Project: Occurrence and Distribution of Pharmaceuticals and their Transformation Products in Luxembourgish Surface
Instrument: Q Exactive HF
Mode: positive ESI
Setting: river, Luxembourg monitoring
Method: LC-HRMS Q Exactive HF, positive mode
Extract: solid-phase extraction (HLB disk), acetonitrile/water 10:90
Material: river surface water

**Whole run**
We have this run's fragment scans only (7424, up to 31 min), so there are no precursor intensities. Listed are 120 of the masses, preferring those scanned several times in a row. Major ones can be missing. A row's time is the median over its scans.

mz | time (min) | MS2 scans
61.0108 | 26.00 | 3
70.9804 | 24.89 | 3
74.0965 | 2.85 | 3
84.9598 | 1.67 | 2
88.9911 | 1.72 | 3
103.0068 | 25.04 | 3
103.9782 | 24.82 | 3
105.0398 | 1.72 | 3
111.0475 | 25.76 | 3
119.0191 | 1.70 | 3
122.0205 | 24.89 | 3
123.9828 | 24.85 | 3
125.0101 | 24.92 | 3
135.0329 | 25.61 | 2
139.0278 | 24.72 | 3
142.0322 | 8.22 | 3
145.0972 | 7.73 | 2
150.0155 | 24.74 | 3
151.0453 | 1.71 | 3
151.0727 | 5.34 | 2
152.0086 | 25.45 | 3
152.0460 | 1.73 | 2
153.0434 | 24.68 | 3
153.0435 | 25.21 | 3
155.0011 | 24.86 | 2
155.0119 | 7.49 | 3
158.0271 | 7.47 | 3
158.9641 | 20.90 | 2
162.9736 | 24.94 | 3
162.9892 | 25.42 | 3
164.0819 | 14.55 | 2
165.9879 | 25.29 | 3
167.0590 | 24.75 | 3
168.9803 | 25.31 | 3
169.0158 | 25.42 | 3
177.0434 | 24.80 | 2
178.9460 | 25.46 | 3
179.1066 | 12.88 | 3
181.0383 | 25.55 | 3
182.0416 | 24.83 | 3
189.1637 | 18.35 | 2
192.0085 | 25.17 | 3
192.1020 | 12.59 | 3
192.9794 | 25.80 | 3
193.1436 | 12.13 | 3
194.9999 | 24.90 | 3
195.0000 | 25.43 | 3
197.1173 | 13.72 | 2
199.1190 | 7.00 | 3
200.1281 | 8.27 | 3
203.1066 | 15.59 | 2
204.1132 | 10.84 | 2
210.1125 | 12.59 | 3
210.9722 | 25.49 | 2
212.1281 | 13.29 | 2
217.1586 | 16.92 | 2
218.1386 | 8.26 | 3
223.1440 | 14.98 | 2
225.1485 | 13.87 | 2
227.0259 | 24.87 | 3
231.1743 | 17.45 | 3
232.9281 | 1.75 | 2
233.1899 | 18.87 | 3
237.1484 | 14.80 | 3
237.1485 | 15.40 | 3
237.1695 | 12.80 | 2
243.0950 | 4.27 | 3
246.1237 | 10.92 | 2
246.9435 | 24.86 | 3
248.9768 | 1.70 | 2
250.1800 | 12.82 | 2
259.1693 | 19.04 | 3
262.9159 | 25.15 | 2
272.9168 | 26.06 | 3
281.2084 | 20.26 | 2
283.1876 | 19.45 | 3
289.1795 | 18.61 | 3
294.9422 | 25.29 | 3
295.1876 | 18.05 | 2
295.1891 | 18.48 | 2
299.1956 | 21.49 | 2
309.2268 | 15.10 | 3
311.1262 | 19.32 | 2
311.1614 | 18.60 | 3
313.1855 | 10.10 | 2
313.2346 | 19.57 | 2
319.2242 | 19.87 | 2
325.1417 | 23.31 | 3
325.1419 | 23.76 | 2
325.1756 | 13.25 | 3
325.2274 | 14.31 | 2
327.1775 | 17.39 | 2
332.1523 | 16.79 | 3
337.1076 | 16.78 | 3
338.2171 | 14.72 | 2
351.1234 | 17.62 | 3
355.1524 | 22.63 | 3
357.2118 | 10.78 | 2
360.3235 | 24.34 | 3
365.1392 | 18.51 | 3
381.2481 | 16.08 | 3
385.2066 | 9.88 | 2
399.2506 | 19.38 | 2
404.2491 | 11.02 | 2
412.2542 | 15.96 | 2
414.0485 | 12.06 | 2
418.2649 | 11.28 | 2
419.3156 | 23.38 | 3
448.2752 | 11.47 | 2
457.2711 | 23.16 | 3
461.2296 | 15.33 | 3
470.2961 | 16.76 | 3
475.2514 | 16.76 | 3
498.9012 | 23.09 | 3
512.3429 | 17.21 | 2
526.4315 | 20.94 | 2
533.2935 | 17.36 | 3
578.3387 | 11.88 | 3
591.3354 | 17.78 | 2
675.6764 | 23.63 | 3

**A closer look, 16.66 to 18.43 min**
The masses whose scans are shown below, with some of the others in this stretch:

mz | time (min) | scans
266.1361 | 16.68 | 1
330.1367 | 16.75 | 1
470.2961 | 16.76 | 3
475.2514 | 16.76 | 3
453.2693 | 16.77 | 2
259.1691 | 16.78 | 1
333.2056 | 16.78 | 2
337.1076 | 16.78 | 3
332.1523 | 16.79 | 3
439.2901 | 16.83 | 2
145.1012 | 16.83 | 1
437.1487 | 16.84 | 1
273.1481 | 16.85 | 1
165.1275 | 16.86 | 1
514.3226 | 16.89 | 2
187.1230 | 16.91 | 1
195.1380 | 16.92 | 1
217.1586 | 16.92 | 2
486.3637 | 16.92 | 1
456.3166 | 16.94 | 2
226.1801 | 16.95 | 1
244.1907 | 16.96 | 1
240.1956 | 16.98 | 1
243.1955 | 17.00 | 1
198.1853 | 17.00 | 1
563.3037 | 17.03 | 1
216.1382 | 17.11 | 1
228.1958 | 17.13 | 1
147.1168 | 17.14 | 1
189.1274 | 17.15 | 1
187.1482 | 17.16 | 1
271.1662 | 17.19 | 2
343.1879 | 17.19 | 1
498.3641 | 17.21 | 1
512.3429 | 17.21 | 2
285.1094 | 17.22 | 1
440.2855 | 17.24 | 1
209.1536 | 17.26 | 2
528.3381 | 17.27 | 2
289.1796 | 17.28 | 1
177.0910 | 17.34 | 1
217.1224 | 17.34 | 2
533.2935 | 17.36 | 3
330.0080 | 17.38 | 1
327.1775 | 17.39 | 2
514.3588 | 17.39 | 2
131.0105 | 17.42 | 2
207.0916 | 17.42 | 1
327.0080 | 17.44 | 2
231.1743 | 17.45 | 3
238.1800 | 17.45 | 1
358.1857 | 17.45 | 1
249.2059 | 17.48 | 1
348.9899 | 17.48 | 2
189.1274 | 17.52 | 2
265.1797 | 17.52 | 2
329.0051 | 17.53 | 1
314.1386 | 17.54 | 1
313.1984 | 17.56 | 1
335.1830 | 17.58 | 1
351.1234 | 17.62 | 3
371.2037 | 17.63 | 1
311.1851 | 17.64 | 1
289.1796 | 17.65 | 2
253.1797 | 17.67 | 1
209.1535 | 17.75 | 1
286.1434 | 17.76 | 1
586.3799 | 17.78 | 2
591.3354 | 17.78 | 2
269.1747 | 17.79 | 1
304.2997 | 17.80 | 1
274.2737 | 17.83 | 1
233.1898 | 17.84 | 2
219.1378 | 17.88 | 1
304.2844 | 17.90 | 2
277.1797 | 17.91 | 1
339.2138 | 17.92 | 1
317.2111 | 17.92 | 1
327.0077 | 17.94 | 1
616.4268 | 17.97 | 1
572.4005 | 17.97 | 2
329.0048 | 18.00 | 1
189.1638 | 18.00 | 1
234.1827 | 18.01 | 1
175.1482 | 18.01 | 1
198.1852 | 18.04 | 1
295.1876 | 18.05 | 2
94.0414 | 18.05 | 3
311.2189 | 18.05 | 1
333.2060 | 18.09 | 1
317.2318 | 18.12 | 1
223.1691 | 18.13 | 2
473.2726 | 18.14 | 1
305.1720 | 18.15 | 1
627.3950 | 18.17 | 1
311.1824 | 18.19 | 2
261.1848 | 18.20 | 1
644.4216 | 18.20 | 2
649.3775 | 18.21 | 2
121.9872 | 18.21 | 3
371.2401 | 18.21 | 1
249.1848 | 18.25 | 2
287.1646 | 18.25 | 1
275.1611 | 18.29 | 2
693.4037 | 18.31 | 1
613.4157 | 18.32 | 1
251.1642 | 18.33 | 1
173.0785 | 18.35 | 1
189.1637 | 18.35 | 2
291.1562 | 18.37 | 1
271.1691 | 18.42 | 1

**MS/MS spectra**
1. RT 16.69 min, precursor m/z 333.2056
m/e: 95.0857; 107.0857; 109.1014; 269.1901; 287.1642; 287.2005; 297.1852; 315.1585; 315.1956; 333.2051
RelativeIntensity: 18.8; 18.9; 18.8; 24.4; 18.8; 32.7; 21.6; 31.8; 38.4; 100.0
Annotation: The ion is C20H29O4+.
Annotated peaks: m/z 95.0857 C7H11+; m/z 107.0857 C8H11+; m/z 109.1014 C8H13+; m/z 269.1901 C19H25O+ (CH2O2 + H2O lost); m/z 287.1642 C18H23O3+ (C2H6O lost); m/z 287.2005 C19H27O2+ (CH2O2 lost); m/z 297.1852 C20H25O2+ (2 H2O lost); m/z 315.1956 C20H27O3+ (H2O lost); m/z 333.2051 precursor

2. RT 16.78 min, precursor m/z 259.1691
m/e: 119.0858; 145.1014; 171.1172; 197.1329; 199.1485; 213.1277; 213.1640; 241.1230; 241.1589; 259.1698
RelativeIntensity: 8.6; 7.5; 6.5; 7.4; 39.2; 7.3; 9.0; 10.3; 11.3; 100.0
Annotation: The ion is C17H23O2+.
Annotated peaks: m/z 119.0858 C9H11+ (C8H12O2 lost); m/z 145.1014 C11H13+ (C6H10O2 lost); m/z 171.1172 C13H15+ (C4H8O2 lost); m/z 197.1329 C15H17+ (C2H6O2 lost); m/z 199.1485 C15H19+ (C2H4O2 lost); m/z 213.1277 C15H17O+ (C2H6O lost); m/z 213.1640 C16H21+ (CH2O2 lost); m/z 241.1589 C17H21O+ (H2O lost); m/z 259.1698 precursor

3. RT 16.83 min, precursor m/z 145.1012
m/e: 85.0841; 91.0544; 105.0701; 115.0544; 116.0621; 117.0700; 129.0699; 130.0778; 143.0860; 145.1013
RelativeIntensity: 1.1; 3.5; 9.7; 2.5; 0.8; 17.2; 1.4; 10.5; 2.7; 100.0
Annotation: The ion is C11H13+.
Annotated peaks: m/z 91.0544 C7H7+ (C4H6 lost); m/z 105.0701 C8H9+ (C3H4 lost); m/z 115.0544 C9H7+ (C2H6 lost); m/z 117.0700 C9H9+ (C2H4 lost); m/z 129.0699 C10H9+ (CH4 lost); m/z 130.0778 C10H10+•; m/z 145.1013 precursor

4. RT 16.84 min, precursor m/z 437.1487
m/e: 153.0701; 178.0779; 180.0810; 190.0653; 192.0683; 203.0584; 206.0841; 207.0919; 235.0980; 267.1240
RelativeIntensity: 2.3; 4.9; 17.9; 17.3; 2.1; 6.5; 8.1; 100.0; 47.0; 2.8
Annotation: Losartan carboxylic acid, C22H21ClN6O2, [M+H]+, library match (level 2). SMILES CCCCc1nc(Cl)c(C(=O)O)n1Cc1ccc(-c2ccccc2-c2nn[nH]n2)cc1.
Annotated peaks: m/z 153.0701 C12H9+; m/z 180.0810 C13H10N+; m/z 190.0653 C14H8N+; m/z 203.0584 C8H12ClN2O2+ (piece *n1c(CCCC)nc(Cl)c1C(=O)O); m/z 207.0919 C14H11N2+; m/z 235.0980 C14H11N4+ (piece *Cc1ccc(-c2ccccc2-c2nn[nH]n2)cc1)

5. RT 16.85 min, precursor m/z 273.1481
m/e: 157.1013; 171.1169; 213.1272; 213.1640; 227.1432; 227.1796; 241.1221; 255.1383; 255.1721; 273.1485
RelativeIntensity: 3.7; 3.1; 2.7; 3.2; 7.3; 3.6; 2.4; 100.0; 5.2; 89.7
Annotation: The ion is C17H21O3+.
Annotated peaks: m/z 227.1432 C16H19O+ (CH2O2 lost); m/z 255.1383 C17H19O2+ (H2O lost); m/z 273.1485 precursor

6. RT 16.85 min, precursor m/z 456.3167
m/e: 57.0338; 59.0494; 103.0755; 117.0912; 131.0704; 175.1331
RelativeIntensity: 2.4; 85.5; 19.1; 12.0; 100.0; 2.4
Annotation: Likely formula C21H42O9 ([M+NH4]+, ion C21H46NO9+).
Annotated peaks: m/z 59.0494 C3H7O+; m/z 103.0755 C5H11O2+; m/z 117.0912 C6H13O2+; m/z 131.0704 C6H11O3+
Possible structures for C21H42O9 [M+NH4]+ (probability): CC(O)COC(C)COC(C)COC(C)COC(C)COC(C)COC(C)C(=O)O (in silico), p=0.15; CC(O)COC(C)COC(C)COC(C)COC(C)COC(C)COCCC(=O)O, p=0.05; not listed, p=0.80

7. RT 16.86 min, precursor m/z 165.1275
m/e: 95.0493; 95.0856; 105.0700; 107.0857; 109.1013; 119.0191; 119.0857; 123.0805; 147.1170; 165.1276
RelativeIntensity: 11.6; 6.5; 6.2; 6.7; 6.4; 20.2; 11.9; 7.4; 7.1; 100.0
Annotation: The ion is C11H17O+.
Annotated peaks: m/z 95.0493 C6H7O+ (C5H10 lost); m/z 95.0856 C7H11+ (C4H6O lost); m/z 105.0700 C8H9+ (C3H8O lost); m/z 107.0857 C8H11+ (C3H6O lost); m/z 109.1013 C8H13+ (C3H4O lost); m/z 119.0857 C9H11+ (C2H6O lost); m/z 123.0805 C8H11O+ (C3H6 lost); m/z 147.1170 C11H15+ (H2O lost); m/z 165.1276 precursor

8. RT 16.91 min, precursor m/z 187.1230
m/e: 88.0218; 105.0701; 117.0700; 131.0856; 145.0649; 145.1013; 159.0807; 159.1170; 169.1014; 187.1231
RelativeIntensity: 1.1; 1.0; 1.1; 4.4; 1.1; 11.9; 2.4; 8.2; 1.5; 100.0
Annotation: The ion is C12H15N2+.
Annotated peaks: m/z 105.0701 C8H9+ (C4H6N2 lost); m/z 117.0700 C9H9+ (C3H6N2 lost); m/z 131.0856 C10H11+ (C2H4N2 lost); m/z 145.1013 C11H13+ (CH2N2 lost); m/z 187.1231 precursor

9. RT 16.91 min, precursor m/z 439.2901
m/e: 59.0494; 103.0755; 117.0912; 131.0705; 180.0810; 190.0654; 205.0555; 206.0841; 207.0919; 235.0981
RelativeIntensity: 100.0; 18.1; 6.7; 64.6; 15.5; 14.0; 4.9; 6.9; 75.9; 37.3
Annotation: Likely formula C21H42O9 ([M+H]+, ion C21H43O9+).
Annotated peaks: m/z 59.0494 C3H7O+; m/z 103.0755 C5H11O2+; m/z 117.0912 C6H13O2+; m/z 131.0705 C6H11O3+; m/z 235.0981 C13H15O4+
Possible structures for C21H42O9 [M+H]+ (probability): CC(O)COC(C)COC(C)COC(C)COC(C)COC(C)COC(C)C(=O)O (in silico), p=0.17; CC(O)COC(C)COC(C)COC(C)COC(C)COC(C)COCCC(=O)O, p=0.08; not listed, p=0.75

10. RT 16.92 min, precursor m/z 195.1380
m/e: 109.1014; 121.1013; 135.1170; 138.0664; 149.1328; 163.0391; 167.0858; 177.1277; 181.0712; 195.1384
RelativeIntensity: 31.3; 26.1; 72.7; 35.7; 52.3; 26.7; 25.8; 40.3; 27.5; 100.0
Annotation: The ion is C12H19O2+.
Annotated peaks: m/z 109.1014 C8H13+ (C4H6O2 lost); m/z 121.1013 C9H13+ (C3H6O2 lost); m/z 135.1170 C10H15+ (C2H4O2 lost); m/z 149.1328 C11H17+ (CH2O2 lost); m/z 177.1277 C12H17O+ (H2O lost); m/z 195.1384 precursor

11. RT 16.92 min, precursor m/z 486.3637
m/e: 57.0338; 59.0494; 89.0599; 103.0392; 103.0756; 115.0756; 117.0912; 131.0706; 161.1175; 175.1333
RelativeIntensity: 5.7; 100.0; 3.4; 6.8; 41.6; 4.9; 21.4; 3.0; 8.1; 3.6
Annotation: Likely formula C23H48O9 ([M+NH4]+, ion C23H52NO9+).
Annotated peaks: m/z 57.0338 C3H5O+; m/z 59.0494 C3H7O+; m/z 103.0392 C4H7O3+; m/z 103.0756 C5H11O2+; m/z 115.0756 C6H11O2+; m/z 117.0912 C6H13O2+; m/z 161.1175 C8H17O3+
Possible structures for C23H48O9 [M+NH4]+ (probability): CC(O)COC(C)COC(C)COC(C)COC(C)COC(C)COC(C)COCCO (in silico), p=0.09; CC(CO)OCC(C)OCC(C)OCC(C)OCC(C)OCC(C)OCC(C)OCCO (in silico), p=0.03; not listed, p=0.88

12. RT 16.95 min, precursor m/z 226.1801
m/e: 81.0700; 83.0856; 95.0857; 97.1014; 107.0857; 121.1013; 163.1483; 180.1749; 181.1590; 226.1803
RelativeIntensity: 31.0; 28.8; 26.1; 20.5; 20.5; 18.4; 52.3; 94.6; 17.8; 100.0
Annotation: The ion is C13H24NO2+.
Annotated peaks: m/z 81.0700 C6H9+ (C7H15NO2 lost); m/z 83.0856 C6H11+ (C7H13NO2 lost); m/z 95.0857 C7H11+ (C6H13NO2 lost); m/z 97.1014 C7H13+ (C6H11NO2 lost); m/z 107.0857 C8H11+ (C5H13NO2 lost); m/z 121.1013 C9H13+ (C4H11NO2 lost); m/z 163.1483 C12H19+ (CH5NO2 lost); m/z 180.1749 C12H22N+ (CH2O2 lost); m/z 181.1590 C12H21O+ (CH3NO lost); m/z 226.1803 precursor

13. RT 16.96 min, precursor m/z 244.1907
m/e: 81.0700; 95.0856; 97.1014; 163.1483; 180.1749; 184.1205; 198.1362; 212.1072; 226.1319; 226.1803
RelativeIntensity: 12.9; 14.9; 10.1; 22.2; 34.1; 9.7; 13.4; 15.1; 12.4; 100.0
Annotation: [M+H]+ of C13H25NO3; probably N-Undecanoylglycine, CCCCCCCCCCC(=O)NCC(=O)O or a near isomer.
Annotated peaks: m/z 81.0700 C6H9+ (C7H17NO3 lost); m/z 95.0856 C7H11+ (C6H15NO3 lost); m/z 97.1014 C7H13+ (C6H13NO3 lost); m/z 163.1483 C12H19+; m/z 180.1749 C12H22N+ (CH2O2 + H2O lost); m/z 226.1803 C13H24NO2+ (H2O lost)

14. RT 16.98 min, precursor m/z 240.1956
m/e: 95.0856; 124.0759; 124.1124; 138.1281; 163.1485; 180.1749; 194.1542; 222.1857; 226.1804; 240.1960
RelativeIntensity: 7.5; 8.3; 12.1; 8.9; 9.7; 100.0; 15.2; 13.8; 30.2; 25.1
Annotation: The ion is C14H26NO2+.
Annotated peaks: m/z 95.0856 C7H11+ (C7H15NO2 lost); m/z 124.0759 C7H10NO+ (C7H16O lost); m/z 124.1124 C8H14N+ (C6H12O2 lost); m/z 138.1281 C9H16N+ (C5H10O2 lost); m/z 163.1485 C12H19+ (C2H7NO2 lost); m/z 180.1749 C12H22N+ (C2H4O2 lost); m/z 194.1542 C12H20NO+ (C2H6O lost); m/z 222.1857 C14H24NO+ (H2O lost); m/z 226.1804 C13H24NO2+ (CH2 lost); m/z 240.1960 precursor

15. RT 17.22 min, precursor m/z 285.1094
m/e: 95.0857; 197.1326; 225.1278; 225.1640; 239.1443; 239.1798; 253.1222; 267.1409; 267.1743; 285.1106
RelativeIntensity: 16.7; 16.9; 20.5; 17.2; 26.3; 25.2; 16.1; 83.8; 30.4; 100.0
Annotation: Likely formula C15H18O4 ([M+Na]+, ion C15H18NaO4+).

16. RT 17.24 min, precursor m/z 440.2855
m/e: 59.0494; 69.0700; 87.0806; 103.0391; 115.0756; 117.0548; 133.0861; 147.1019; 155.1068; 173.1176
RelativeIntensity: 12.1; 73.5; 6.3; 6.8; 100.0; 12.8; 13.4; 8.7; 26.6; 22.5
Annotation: Ion formula probably C20H42NO9+.
Annotated peaks: m/z 59.0494 C3H7O+; m/z 69.0700 C5H9+; m/z 87.0806 C5H11O+; m/z 103.0391 C4H7O3+; m/z 115.0756 C6H11O2+; m/z 117.0548 C5H9O3+; m/z 133.0861 C6H13O3+; m/z 147.1019 C7H15O3+; m/z 155.1068 C9H15O2+; m/z 173.1176 C9H17O3+

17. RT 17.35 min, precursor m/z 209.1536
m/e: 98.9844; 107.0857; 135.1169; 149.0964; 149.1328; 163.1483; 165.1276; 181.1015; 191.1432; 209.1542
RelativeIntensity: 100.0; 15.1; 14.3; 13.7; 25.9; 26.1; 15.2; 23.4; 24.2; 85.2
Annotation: The ion is C13H21O2+.
Annotated peaks: m/z 107.0857 C8H11+ (C5H10O2 lost); m/z 135.1169 C10H15+ (C3H6O2 lost); m/z 149.0964 C10H13O+ (C3H8O lost); m/z 149.1328 C11H17+ (C2H4O2 lost); m/z 163.1483 C12H19+ (CH2O2 lost); m/z 165.1276 C11H17O+ (C2H4O lost); m/z 191.1432 C13H19O+ (H2O lost); m/z 209.1542 precursor

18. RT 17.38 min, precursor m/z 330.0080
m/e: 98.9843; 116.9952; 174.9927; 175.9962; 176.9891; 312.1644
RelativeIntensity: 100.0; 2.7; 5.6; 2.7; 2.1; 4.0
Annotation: Likely formula C10H14N2O4S2 ([M+K]+, ion C10H14KN2O4S2+). Class: Benzene and substituted derivatives. The selected precursor is its M+1 isotope peak.

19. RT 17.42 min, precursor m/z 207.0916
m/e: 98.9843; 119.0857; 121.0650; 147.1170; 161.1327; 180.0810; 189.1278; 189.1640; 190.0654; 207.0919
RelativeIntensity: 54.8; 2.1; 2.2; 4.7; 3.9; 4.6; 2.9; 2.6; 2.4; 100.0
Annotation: Ion formula probably C14H11N2+. This spectrum alone may not be enough to confirm it.

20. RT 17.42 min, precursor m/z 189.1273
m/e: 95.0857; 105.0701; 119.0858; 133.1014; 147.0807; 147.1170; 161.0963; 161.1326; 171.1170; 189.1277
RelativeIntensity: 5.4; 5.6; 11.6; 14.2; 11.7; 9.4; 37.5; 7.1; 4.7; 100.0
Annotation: The ion is C13H17O+.
Annotated peaks: m/z 95.0857 C7H11+ (C6H6O lost); m/z 105.0701 C8H9+ (C5H8O lost); m/z 119.0858 C9H11+ (C4H6O lost); m/z 133.1014 C10H13+ (C3H4O lost); m/z 147.0807 C10H11O+ (C3H6 lost); m/z 147.1170 C11H15+ (C2H2O lost); m/z 161.0963 C11H13O+ (C2H4 lost); m/z 161.1326 C12H17+ (CO lost); m/z 171.1170 C13H15+ (H2O lost); m/z 189.1277 precursor

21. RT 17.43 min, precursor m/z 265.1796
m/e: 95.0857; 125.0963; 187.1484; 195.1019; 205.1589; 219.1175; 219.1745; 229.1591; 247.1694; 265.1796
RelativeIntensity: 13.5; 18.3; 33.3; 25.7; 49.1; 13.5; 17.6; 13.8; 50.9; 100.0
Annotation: The ion is C16H25O3+.
Annotated peaks: m/z 95.0857 C7H11+ (C9H14O3 lost); m/z 125.0963 C8H13O+ (C8H12O2 lost); m/z 187.1484 C14H19+ (C2H6O3 lost); m/z 195.1019 C11H15O3+ (C5H10 lost); m/z 205.1589 C14H21O+ (C2H4O2 lost); m/z 219.1745 C15H23O+ (CH2O2 lost); m/z 229.1591 C16H21O+ (2 H2O lost); m/z 247.1694 C16H23O2+ (H2O lost); m/z 265.1796 precursor

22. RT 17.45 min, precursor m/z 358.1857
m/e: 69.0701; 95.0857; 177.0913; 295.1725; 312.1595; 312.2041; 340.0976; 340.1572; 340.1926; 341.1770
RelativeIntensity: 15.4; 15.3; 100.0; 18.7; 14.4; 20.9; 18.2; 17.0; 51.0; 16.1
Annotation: Ion formula probably C17H28NO7+. This spectrum alone may not be enough to confirm it.

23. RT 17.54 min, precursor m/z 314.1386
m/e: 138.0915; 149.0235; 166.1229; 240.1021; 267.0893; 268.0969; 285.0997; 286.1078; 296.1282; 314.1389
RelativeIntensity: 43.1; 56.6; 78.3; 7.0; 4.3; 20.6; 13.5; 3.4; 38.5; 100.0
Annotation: 2-[4-(Diethylamino)-2-hydroxybenzoyl]benzoic acid, C18H19NO4, [M+H]+, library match (level 2). SMILES CCN(CC)c1ccc(C(=O)c2ccccc2C(=O)O)c(O)c1.
Annotated peaks: m/z 138.0915 C8H12NO+ (C10H8O3 lost); m/z 149.0235 C8H5O3+ (piece *C(=O)c1ccccc1C(=O)O); m/z 166.1229 C10H16NO+ (piece *c1ccc(N(CC)CC)cc1O); m/z 240.1021 C15H14NO2+ (C3H6O2 lost); m/z 268.0969 C16H14NO3+ (C2H6O lost); m/z 285.0997 C16H15NO4+•; m/z 286.1078 C16H16NO4+ (C2H4 lost); m/z 296.1282 C18H18NO3+ (H2O lost); m/z 314.1389 precursor

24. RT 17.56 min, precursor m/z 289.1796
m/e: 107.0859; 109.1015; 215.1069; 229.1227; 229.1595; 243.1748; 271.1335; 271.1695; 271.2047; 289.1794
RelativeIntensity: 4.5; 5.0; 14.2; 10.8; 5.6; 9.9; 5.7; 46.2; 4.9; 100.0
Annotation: The ion is C18H25O3+.
Annotated peaks: m/z 107.0859 C8H11+ (C10H14O3 lost); m/z 109.1015 C8H13+ (C10H12O3 lost); m/z 215.1069 C14H15O2+ (C4H10O lost); m/z 229.1227 C15H17O2+ (C3H8O lost); m/z 229.1595 C16H21O+ (C2H4O2 lost); m/z 243.1748 C17H23O+ (CH2O2 lost); m/z 271.1695 C18H23O2+ (H2O lost); m/z 289.1794 precursor

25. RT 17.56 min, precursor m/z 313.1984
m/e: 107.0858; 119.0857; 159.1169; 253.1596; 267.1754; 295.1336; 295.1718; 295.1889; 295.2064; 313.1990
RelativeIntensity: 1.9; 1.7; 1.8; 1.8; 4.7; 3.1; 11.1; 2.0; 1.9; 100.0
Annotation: Losses from the precursor: H2O to 295.1889. Small ions: 159.1169 C12H15+, 119.0857 C9H11+, 107.0858 C8H11+.

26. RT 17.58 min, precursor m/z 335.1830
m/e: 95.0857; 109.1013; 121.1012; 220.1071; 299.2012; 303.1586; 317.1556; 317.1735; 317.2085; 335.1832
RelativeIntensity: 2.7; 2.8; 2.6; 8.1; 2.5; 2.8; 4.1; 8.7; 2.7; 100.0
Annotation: Ion formula probably C17H28NaO5+. A better scan would help confirm this.
Annotated peaks: m/z 95.0857 C7H11+; m/z 109.1013 C8H13+; m/z 121.1012 C9H13+; m/z 303.1586 C16H24NaO4+ (CH4O lost); m/z 317.1735 C17H26NaO4+ (H2O lost); m/z 335.1832 precursor
Possible structures for C17H28O5 [M+Na]+ (probability): Arteether, CCOC1OC2OC3(C)CCC4C(C)CCC(C1C)C24OO3, p=0.16; CC1CCC2C(C)C(CCO)OC3OC4(C)CCC1C32OO4, p=0.03; not listed, p=0.81

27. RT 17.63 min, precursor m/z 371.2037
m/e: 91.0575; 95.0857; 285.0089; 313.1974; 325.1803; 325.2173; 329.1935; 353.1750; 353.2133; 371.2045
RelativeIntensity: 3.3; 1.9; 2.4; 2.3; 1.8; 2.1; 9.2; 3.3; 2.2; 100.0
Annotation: Losses from the precursor: C2H2O to 329.1935. Small ions: 95.0857 C7H11+.

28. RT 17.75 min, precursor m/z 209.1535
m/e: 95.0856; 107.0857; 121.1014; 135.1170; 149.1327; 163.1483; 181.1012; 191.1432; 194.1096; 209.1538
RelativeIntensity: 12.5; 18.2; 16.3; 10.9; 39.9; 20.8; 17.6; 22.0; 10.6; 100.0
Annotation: The ion is C13H21O2+.
Annotated peaks: m/z 95.0856 C7H11+ (C6H10O2 lost); m/z 107.0857 C8H11+ (C5H10O2 lost); m/z 121.1014 C9H13+ (C4H8O2 lost); m/z 135.1170 C10H15+ (C3H6O2 lost); m/z 149.1327 C11H17+ (C2H4O2 lost); m/z 163.1483 C12H19+ (CH2O2 lost); m/z 191.1432 C13H19O+ (H2O lost); m/z 209.1538 precursor

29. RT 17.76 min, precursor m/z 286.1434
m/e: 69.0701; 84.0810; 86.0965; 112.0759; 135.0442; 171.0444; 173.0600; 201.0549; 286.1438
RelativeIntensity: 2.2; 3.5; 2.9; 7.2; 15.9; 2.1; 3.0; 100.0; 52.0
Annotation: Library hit: Piperine; C17H19NO3; [M+H]+; O=C(C=CC=Cc1ccc2c(c1)OCO2)N1CCCCC1.
Annotated peaks: m/z 69.0701 C5H9+; m/z 84.0810 C5H10N+ tetrahydropyridinium (piperidine type); m/z 86.0965 C5H12N+ (piece *N1CCCCC1); m/z 112.0759 C6H10NO+ (piece *C(=O)N1CCCCC1); m/z 135.0442 C8H7O2+ (C9H13NO lost); m/z 171.0444 C11H7O2+ (C6H13NO lost); m/z 173.0600 C11H9O2+ (piece *C=CC=Cc1ccc2c(c1)OCO2); m/z 201.0549 C12H9O3+ (piece *C(=O)C=CC=Cc1ccc2c(c1)OCO2); m/z 286.1438 precursor

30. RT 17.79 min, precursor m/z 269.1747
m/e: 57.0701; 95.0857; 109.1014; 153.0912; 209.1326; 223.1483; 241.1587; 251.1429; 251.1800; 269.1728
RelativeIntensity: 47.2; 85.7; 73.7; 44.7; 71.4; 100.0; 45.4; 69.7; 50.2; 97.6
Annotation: Ion formula probably C15H25O4+.
Annotated peaks: m/z 57.0701 C4H9+; m/z 95.0857 C7H11+ (C8H14O4 lost); m/z 109.1014 C8H13+ (C7H12O4 lost); m/z 153.0912 C9H13O2+ (C6H12O2 lost); m/z 269.1728 precursor

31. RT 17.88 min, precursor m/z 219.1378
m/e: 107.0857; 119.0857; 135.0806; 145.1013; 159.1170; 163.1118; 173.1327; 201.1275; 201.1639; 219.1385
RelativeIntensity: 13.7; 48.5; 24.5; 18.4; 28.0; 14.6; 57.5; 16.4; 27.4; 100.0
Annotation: The ion is C14H19O2+.
Annotated peaks: m/z 107.0857 C8H11+ (C6H8O2 lost); m/z 119.0857 C9H11+ (C5H8O2 lost); m/z 135.0806 C9H11O+ (C5H8O lost); m/z 145.1013 C11H13+ (C3H6O2 lost); m/z 159.1170 C12H15+ (C2H4O2 lost); m/z 163.1118 C11H15O+ (C3H4O lost); m/z 173.1327 C13H17+ (CH2O2 lost); m/z 201.1275 C14H17O+ (H2O lost); m/z 219.1385 precursor

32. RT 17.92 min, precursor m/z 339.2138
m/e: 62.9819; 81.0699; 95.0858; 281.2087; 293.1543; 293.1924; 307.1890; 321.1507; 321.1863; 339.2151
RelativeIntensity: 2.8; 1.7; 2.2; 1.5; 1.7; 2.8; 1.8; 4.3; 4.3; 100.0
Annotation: Losses from the precursor: CH4O to 307.1890. Small ions: 95.0858 C7H11+, 81.0699 C6H9+.

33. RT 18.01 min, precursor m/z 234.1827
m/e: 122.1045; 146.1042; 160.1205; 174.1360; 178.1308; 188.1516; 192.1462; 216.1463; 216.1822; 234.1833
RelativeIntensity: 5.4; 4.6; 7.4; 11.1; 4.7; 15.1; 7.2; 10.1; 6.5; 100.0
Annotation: The ion is C13H25NNaO+. This ion alone may not settle the call.

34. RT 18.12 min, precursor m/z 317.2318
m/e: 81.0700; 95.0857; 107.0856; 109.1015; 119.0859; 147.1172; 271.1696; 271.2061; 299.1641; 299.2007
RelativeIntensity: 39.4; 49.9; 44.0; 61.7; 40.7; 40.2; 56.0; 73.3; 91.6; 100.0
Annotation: Small ions: 147.1172 C11H15+, 119.0859 C9H11+, 109.1015 C8H13+, 107.0856 C8H11+, 95.0857 C7H11+, 81.0700 C6H9+.

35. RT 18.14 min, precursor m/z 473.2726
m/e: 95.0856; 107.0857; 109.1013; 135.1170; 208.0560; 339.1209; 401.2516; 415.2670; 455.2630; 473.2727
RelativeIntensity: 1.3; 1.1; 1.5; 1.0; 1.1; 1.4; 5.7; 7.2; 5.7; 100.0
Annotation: Ion formula probably C22H42NaO9+. This ion alone may not settle the call.
Annotated peaks: m/z 95.0856 C7H11+; m/z 107.0857 C8H11+; m/z 109.1013 C8H13+; m/z 135.1170 C10H15+; m/z 401.2516 C19H38NaO7+ (C3H4O2 lost); m/z 415.2670 C20H40NaO7+ (C2H2O2 lost); m/z 455.2630 C22H40NaO8+ (H2O lost); m/z 473.2727 precursor

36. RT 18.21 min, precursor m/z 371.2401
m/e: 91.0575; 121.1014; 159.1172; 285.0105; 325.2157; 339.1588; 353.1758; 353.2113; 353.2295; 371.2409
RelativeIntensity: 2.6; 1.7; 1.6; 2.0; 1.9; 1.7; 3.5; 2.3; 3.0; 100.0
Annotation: Losses from the precursor: H2O to 353.2295. Small ions: 159.1172 C12H15+, 121.1014 C9H13+.

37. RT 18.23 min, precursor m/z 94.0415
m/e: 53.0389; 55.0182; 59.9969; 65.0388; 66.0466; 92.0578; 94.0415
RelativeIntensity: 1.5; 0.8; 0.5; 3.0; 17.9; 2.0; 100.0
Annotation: Losses from the precursor: CO to 66.0466. Small ions: 65.0388 C5H5+, 53.0389 C4H5+.

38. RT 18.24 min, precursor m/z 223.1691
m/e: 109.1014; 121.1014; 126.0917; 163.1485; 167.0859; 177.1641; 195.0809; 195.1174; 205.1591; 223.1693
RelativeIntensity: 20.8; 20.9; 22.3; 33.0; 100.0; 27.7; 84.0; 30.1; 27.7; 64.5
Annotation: Ion formula probably C14H23O2+.

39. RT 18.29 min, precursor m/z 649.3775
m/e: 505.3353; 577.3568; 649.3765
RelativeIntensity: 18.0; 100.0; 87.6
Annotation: Ion formula probably C30H58NaO13+.
Annotated peaks: m/z 505.3353 C24H50NaO9+ (C6H8O4 lost); m/z 649.3765 precursor

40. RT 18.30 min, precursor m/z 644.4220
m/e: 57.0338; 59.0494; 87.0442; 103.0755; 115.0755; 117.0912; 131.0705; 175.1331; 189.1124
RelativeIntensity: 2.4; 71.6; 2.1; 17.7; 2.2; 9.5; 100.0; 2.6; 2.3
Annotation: Likely formula C30H58O13 ([M+NH4]+, ion C30H62NO13+).
Annotated peaks: m/z 59.0494 C3H7O+; m/z 103.0755 C5H11O2+; m/z 117.0912 C6H13O2+; m/z 131.0705 C6H11O3+

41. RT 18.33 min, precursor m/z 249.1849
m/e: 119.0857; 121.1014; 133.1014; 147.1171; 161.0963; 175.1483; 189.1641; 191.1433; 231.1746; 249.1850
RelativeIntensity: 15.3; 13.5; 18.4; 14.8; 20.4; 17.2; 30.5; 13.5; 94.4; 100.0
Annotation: Likely formula C16H24O2 ([M+H]+, ion C16H25O2+).
Annotated peaks: m/z 119.0857 C9H11+ (C7H14O2 lost); m/z 121.1014 C9H13+ (C7H12O2 lost); m/z 133.1014 C10H13+ (C6H12O2 lost); m/z 147.1171 C11H15+ (C5H10O2 lost); m/z 161.0963 C11H13O+ (C5H12O lost); m/z 175.1483 C13H19+ (C3H6O2 lost); m/z 189.1641 C14H21+ (C2H4O2 lost); m/z 191.1433 C13H19O+ (C3H6O lost); m/z 231.1746 C16H23O+ (H2O lost); m/z 249.1850 precursor

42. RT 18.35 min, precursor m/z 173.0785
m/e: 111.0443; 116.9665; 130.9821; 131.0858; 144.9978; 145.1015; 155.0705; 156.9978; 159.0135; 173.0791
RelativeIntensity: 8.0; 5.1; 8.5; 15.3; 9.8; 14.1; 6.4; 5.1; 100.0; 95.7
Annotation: Ion formula probably C6H14NaO4+. This ion alone may not settle the call.

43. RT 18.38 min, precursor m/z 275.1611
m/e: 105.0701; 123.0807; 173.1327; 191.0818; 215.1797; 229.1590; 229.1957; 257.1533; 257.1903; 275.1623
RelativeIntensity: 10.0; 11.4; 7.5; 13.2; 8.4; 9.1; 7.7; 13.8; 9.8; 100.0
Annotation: The ion is C15H24NaO3+. This ion alone may not settle the call.
Annotated peaks: m/z 105.0701 C8H9+ (C7H15NaO3 lost); m/z 123.0807 C8H11O+ (C7H13NaO2 lost); m/z 173.1327 C13H17+; m/z 275.1623 precursor

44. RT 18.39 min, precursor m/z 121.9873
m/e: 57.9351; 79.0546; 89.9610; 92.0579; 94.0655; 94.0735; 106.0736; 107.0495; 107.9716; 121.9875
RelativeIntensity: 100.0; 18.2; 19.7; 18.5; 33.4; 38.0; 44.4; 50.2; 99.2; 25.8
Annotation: Reads as inorganic or metal-containing ion. A better scan would help confirm this.

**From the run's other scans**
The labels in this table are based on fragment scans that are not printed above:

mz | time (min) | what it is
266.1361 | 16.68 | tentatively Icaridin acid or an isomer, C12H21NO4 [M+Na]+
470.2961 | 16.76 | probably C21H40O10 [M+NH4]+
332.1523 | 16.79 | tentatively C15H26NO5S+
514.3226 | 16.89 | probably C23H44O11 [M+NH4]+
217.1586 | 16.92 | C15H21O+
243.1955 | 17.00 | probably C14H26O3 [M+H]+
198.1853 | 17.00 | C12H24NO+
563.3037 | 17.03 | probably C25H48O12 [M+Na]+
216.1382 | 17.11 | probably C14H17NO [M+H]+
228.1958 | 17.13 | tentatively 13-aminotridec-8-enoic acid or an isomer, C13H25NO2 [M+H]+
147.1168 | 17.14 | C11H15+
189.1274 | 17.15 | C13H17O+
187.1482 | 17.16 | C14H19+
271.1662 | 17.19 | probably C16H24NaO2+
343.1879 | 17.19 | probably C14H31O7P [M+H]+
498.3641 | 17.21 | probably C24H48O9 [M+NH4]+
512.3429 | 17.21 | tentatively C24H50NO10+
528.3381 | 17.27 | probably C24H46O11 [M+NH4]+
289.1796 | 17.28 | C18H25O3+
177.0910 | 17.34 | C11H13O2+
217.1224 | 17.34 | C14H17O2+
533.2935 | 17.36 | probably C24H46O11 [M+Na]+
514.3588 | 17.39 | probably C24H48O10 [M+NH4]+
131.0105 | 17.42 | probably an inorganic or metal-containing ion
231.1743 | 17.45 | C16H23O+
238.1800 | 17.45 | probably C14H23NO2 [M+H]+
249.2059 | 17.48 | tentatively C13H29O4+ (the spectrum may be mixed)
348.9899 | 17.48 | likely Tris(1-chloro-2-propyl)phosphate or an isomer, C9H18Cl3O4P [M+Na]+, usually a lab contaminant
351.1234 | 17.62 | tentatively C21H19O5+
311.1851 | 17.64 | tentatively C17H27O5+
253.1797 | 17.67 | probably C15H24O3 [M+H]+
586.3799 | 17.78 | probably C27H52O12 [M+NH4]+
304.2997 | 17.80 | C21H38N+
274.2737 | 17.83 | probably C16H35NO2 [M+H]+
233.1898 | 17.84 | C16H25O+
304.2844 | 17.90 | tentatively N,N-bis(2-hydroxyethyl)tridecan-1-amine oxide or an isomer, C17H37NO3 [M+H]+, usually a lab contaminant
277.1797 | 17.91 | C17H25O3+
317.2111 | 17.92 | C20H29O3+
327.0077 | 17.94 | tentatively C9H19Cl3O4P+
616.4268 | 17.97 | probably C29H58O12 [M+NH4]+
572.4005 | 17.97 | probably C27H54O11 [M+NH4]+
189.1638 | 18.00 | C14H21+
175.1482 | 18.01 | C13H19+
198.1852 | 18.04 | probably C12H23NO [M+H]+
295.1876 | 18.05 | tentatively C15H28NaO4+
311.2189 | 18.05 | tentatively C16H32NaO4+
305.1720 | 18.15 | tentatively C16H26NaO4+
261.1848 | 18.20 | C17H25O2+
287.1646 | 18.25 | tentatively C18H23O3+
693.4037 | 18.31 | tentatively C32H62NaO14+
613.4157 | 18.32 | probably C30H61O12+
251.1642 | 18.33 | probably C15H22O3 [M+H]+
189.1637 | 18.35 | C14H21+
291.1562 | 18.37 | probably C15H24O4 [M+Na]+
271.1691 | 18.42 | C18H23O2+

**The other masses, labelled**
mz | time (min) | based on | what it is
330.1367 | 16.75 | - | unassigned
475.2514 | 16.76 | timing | probably [M+Na]+ of the molecule that gives 470.2961 (C21H40O10)
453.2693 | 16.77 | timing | probably [M+H]+ of the molecule that gives 470.2961 (C21H40O10)
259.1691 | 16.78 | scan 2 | C17H23O2+
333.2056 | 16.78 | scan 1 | C20H29O4+
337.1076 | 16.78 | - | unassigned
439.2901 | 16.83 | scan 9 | probably C21H42O9 [M+H]+
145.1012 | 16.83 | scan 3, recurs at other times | C11H13+ (perhaps background, or a peak's tail)
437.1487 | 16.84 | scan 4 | putatively Losartan carboxylic acid, C22H21ClN6O2 [M+H]+
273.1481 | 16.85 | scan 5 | C17H21O3+
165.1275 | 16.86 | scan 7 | C11H17O+
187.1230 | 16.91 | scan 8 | C12H15N2+
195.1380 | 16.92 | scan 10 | C12H19O2+
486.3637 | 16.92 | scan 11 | probably C23H48O9 [M+NH4]+
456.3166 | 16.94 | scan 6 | probably C21H42O9 [M+NH4]+
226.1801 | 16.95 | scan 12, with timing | probably [M+H-H2O]+ of the molecule that gives 244.1907 (likely N-Undecanoylglycine or an isomer)
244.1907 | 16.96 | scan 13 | likely N-Undecanoylglycine or an isomer, C13H25NO3 [M+H]+
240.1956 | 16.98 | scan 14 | C14H26NO2+
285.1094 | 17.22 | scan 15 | probably C15H18O4 [M+Na]+
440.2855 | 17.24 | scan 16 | tentatively C20H42NO9+
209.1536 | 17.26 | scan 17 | C13H21O2+
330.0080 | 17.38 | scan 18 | perhaps an isotope peak of C10H14KN2O4S2+
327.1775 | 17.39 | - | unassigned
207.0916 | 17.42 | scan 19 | tentatively C14H11N2+
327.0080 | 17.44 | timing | probably [M+H]+ of the molecule that gives 348.9899 (likely Tris(1-chloro-2-propyl)phosphate or an isomer), usually a lab contaminant
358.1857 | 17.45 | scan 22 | tentatively C17H28NO7+
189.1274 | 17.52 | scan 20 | C13H17O+
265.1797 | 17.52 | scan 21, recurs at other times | C16H25O3+ (perhaps background, or a peak's tail)
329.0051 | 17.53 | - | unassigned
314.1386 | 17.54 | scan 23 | putatively 2-[4-(Diethylamino)-2-hydroxybenzoyl]benzoic acid, C18H19NO4 [M+H]+, usually a lab contaminant
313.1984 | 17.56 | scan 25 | unassigned
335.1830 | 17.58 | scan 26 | tentatively C17H28NaO5+
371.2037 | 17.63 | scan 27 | unassigned
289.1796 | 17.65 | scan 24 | C18H25O3+
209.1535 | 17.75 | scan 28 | C13H21O2+
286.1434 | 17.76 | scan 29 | putatively Piperine, C17H19NO3 [M+H]+
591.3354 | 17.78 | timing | probably [M+Na]+ of the molecule that gives 586.3799 (C27H52O12)
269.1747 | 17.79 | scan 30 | tentatively C15H25O4+
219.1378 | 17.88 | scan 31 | C14H19O2+
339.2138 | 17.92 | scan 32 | unassigned
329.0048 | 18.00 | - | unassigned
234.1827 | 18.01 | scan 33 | probably C13H25NNaO+
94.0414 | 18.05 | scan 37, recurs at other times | unassigned (perhaps background, or a peak's tail)
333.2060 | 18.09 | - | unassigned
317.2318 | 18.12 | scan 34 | unassigned
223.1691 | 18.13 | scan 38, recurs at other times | tentatively C14H23O2+ (perhaps background, or a peak's tail)
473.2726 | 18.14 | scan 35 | tentatively C22H42NaO9+
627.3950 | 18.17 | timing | probably [M+H]+ of the molecule that gives 644.4216 (C30H58O13)
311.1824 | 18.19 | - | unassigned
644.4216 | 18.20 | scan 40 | probably C30H58O13 [M+NH4]+
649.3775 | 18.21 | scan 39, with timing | probably [M+Na]+ of the molecule that gives 644.4216 (C30H58O13)
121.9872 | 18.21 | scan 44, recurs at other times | probably an inorganic or metal-containing ion (perhaps background, or a peak's tail)
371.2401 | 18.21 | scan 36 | unassigned
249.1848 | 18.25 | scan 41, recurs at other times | probably C16H24O2 [M+H]+ (perhaps background, or a peak's tail)
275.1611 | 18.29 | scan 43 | probably C15H24NaO3+
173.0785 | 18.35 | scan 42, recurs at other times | tentatively C6H14NaO4+ (perhaps background, or a peak's tail)

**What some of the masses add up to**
- At 16.76 min, 3 masses probably come from one molecule, C21H40O10: 470.2961 [M+NH4]+, 453.2693 [M+H]+ and 475.2514 [M+Na]+.
- At 16.96 min, 2 masses probably come from one molecule, likely N-Undecanoylglycine or an isomer (C13H25NO3): 244.1907 [M+H]+ and 226.1801 [M+H-H2O]+.
- At 17.48 min, 2 masses probably come from one molecule, likely Tris(1-chloro-2-propyl)phosphate or an isomer (C9H18Cl3O4P), usually a lab contaminant: 348.9899 [M+Na]+ and 327.0080 [M+H]+.
- At 17.78 min, 2 masses probably come from one molecule, C27H52O12: 586.3799 [M+NH4]+ and 591.3354 [M+Na]+.
- At 18.20 min, 3 masses probably come from one molecule, C30H58O13: 644.4216 [M+NH4]+, 627.3950 [M+H]+ and 649.3775 [M+Na]+.